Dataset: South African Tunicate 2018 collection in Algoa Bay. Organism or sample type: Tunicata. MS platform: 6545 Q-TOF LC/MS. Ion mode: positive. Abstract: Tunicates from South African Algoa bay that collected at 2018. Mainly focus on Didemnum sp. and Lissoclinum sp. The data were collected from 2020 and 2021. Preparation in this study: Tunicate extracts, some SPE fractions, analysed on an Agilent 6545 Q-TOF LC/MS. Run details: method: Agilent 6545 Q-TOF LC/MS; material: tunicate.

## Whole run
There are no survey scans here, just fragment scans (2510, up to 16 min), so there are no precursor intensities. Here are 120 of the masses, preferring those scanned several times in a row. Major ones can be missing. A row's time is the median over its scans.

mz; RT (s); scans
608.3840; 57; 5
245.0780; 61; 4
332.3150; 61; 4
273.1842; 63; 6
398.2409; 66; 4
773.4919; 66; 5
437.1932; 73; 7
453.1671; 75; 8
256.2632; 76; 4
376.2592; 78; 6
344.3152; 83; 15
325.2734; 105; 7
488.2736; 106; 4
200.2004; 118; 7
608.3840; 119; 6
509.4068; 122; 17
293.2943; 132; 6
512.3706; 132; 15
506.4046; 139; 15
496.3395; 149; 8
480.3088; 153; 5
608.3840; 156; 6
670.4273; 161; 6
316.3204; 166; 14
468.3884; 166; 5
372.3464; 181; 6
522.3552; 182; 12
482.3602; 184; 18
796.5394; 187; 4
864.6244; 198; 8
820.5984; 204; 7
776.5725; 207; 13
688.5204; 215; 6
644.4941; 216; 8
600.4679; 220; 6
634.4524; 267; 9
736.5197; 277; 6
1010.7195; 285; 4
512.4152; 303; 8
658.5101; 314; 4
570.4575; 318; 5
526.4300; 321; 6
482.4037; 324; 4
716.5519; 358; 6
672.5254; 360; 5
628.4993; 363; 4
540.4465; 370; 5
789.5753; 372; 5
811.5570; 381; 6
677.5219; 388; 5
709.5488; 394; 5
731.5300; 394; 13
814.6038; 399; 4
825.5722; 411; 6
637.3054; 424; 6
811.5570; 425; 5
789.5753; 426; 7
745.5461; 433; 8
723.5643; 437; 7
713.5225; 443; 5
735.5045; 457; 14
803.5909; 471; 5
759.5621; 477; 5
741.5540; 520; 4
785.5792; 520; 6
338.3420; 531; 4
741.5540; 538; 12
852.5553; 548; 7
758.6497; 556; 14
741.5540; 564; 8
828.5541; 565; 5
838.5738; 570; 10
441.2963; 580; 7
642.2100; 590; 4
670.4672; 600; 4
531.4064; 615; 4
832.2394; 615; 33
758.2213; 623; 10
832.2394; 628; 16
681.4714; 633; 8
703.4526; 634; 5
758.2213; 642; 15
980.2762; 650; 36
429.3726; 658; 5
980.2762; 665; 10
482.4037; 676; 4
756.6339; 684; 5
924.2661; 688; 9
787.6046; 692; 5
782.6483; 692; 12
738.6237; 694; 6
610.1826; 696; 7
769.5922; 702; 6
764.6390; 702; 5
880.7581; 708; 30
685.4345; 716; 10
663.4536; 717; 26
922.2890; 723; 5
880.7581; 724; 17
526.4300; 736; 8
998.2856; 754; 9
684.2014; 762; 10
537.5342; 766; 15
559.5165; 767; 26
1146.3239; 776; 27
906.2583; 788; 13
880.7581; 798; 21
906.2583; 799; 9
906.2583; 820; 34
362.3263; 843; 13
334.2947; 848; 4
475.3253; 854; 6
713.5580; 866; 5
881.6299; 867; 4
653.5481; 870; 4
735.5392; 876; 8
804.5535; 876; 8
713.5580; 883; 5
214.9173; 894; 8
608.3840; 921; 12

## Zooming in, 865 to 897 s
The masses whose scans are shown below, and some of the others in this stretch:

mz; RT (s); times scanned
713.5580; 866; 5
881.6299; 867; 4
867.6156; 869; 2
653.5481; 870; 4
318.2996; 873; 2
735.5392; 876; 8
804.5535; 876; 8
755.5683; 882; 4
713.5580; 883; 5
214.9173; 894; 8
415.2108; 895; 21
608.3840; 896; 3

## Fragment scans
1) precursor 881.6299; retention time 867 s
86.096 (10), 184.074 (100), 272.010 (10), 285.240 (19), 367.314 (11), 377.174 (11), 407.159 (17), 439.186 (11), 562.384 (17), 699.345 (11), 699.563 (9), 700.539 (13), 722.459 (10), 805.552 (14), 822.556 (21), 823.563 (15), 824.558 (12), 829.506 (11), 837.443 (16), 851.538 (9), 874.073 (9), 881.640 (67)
Precursor loses C3H9N to 822.556. Small ions: 86.096 C5H12N+.

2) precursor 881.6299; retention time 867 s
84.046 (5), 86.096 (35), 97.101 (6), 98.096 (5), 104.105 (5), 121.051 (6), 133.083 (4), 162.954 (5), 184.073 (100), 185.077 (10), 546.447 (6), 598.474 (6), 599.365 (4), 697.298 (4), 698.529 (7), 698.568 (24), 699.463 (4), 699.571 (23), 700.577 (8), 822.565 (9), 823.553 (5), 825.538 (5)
Small ions: 98.096 C6H12N+, 97.101 C7H13+, 86.096 C5H12N+.

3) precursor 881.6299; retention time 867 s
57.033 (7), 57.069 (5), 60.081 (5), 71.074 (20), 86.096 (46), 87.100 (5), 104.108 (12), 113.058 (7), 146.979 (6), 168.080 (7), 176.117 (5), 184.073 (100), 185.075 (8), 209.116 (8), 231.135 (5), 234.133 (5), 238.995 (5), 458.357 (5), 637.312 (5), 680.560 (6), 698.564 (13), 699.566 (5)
Small ions: 104.108 C5H14NO+, 86.096 C5H12N+, 60.081 C3H10N+, 57.033 C3H5O+.

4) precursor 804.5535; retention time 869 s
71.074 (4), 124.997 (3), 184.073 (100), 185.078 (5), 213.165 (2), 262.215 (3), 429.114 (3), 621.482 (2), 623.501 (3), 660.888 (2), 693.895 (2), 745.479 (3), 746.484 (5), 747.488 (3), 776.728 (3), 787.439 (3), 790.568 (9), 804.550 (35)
Lipid PC 38:7 (C46H78NO8P, [M+H]+); chains and positions are not fixed. Estimated probability 0.94.

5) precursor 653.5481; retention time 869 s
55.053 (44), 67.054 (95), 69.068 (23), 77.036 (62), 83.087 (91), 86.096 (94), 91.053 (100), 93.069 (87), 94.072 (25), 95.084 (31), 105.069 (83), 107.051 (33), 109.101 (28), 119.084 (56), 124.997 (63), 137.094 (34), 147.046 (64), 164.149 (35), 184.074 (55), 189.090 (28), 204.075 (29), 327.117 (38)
Small ions: 109.101 C8H13+, 86.096 C5H12N+, 67.054 C5H7+.

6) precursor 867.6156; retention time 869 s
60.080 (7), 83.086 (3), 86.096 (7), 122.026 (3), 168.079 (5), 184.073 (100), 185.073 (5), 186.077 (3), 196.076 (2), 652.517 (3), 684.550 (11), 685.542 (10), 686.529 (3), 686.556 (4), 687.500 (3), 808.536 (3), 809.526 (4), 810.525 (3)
Small ions: 86.096 C5H12N+, 60.080 C3H10N+.

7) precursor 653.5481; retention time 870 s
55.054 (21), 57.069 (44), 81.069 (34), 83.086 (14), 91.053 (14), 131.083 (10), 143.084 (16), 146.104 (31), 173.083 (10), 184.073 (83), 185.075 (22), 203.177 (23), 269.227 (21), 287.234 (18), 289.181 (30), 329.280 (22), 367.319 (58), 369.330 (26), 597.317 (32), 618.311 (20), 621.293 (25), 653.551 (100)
Small ions: 91.053 C7H7+, 83.086 C6H11+, 81.069 C6H9+, 57.069 C4H9+, 55.054 C4H7+.

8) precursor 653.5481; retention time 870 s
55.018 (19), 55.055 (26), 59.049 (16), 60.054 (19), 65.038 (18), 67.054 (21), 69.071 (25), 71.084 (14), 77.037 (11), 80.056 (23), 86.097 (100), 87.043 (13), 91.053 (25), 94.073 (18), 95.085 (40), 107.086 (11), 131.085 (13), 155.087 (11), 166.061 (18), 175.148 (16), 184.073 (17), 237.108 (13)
Small ions: 131.085 C10H11+, 107.086 C8H11+, 95.085 C7H11+, 86.097 C5H12N+, 67.054 C5H7+, 65.038 C5H5+, 59.049 C3H7O+, 55.018 C3H3O+.

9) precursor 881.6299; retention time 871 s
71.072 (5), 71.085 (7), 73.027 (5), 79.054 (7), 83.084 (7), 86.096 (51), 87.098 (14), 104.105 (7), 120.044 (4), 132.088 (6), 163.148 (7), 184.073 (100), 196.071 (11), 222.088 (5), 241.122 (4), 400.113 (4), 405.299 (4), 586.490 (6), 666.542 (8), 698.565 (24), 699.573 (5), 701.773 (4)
Small ions: 163.148 C12H19+, 86.096 C5H12N+, 79.054 C6H7+, 71.085 C5H11+.

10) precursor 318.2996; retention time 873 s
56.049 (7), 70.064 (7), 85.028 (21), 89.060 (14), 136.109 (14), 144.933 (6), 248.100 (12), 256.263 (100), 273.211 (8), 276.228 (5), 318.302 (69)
Composition C18H40NO3+; not identified further. Estimated probability 0.95.
Assigned peaks:
- m/z 56.049 C3H6N+
- m/z 70.064 C4H8N+
- m/z 85.028 C4H5O2+
- m/z 256.263 C16H34NO+
- m/z 318.302 C18H40NO3+ precursor
Possible structures (probability):
- N,N-bis(3-hydroxypropyl)dodecan-1-amine oxide, CCCCCCCCCCCC[N+]([O-])(CCCO)CCCO as [M+H]+ 0.08
- 10(S)-Hydroxyoctadecanoic acid, CCCCCCCCC(O)CCCCCCCCC(=O)O as [M+NH4]+ 0.05
- 1-[1-[dodecyl(2-hydroxyethyl)amino]ethoxy]ethanol, CCCCCCCCCCCCN(CCO)C(C)OC(C)O as [M+H]+ 0.04
- none of these 0.83

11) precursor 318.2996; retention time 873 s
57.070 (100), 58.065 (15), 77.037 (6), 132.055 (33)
Composition C18H40NO3+; not identified further. Estimated probability 1.00.
Assigned peaks:
- m/z 57.070 C4H9+
- m/z 58.065 C3H8N+
Possible structures for C18H36O3 [M+NH4]+ (probability):
- 2-hydroxyoctadecanoate, CCCCCCCCCCCCCCCCC(O)C(=O)O 0.25
- none of these 0.75

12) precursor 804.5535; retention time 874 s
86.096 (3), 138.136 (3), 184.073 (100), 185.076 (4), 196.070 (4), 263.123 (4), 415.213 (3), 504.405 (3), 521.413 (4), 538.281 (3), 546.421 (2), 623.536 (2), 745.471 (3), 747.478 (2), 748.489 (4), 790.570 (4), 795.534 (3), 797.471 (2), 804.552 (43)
Level 3: PC 38:7 | C46H78NO8P | [M+H]+. Only the total of carbons and double bonds is known.
Assigned peaks:
- m/z 748.489 C42H71NO8P+
- m/z 804.552 C46H79NO8P+ precursor

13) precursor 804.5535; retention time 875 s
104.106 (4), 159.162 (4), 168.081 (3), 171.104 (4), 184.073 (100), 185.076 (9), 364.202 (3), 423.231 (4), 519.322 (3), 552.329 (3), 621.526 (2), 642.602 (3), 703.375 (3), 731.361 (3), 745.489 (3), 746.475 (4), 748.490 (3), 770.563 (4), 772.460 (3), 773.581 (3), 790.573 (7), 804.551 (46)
Lipid: PC 38:7 (C46H78NO8P, [M+H]+).

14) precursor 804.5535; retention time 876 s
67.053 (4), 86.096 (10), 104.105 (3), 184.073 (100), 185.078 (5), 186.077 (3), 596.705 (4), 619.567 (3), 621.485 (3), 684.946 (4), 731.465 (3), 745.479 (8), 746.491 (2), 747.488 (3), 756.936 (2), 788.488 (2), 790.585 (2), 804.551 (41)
Lipid PC 38:7 (C46H78NO8P, [M+H]+); chains and positions are not fixed. Estimated probability 0.94.
Assigned peaks:
- m/z 86.096 C5H12N+
- m/z 745.479 C43H70O8P+
- m/z 804.551 C46H79NO8P+ precursor

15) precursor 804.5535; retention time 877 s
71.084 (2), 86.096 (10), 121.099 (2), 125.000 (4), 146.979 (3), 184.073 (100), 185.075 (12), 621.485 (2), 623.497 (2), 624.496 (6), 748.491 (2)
Lipid PC 38:7 (C46H78NO8P, [M+H]+); chains and positions are not fixed. Estimated probability 0.96.
Assigned peaks:
- m/z 86.096 C5H12N+
- m/z 125.000 C2H6O4P+

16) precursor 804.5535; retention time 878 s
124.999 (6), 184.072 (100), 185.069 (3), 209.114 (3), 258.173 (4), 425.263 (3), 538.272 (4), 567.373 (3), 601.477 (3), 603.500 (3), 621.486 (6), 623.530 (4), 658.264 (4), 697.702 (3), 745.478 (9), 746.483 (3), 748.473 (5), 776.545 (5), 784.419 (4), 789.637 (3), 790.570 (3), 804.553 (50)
Lipid PC 38:7 (C46H78NO8P, [M+H]+); chains and positions are not fixed. Estimated probability 0.92.
Assigned peaks:
- m/z 124.999 C2H6O4P+
- m/z 745.478 C43H70O8P+
- m/z 804.553 C46H79NO8P+ precursor

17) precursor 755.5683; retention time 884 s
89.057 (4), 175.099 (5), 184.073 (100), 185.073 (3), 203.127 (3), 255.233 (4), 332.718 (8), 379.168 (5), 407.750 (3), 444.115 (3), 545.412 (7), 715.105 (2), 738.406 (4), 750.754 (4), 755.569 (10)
A weak lead: SM 37:4;O3, C42H79N2O7P, [M+H]+. Estimated probability 0.53.

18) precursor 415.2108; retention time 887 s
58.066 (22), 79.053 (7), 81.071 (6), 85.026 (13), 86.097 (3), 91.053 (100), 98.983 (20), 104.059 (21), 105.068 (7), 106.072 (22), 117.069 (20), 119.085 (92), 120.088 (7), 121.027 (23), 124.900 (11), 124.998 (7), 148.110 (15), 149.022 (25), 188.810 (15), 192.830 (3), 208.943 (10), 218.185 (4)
Composition C24H31O6+; not identified further. Estimated probability 0.91.
Assigned peaks:
- m/z 79.053 C6H7+
- m/z 91.053 C7H7+
- m/z 119.085 C9H11+
Possible structures for C24H32O7 [M+H-H2O]+ (probability):
- Schizandrin, COc1cc2c(c(OC)c1OC)-c1c(cc(OC)c(OC)c1OC)CC(C)(O)C(C)C2 0.24
- none of these 0.76

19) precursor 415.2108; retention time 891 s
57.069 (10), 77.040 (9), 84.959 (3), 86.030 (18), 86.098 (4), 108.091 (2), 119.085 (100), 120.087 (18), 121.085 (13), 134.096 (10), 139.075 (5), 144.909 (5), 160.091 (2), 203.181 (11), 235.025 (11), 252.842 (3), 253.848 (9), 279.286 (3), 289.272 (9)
Composition C24H31O6+; not identified further. Estimated probability 0.91.
Assigned peaks:
- m/z 57.069 C4H9+
- m/z 119.085 C9H11+
- m/z 139.075 C8H11O2+
- m/z 235.025 C11H7O6+

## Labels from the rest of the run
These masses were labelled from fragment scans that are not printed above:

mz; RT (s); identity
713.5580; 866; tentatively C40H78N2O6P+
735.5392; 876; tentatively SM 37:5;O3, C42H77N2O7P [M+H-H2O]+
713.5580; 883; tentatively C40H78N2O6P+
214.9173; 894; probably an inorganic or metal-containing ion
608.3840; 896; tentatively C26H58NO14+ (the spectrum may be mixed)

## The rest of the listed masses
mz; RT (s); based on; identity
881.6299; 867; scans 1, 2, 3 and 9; unknown
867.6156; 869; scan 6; unknown
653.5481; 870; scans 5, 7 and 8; unknown
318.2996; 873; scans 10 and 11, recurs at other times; C18H40NO3+ (perhaps background, or a peak's tail)
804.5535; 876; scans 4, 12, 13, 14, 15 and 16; PC 38:7, C46H78NO8P [M+H]+
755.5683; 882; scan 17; tentatively SM 37:4;O3, C42H79N2O7P [M+H]+
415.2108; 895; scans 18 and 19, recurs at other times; C24H31O6+ (perhaps background, or a peak's tail)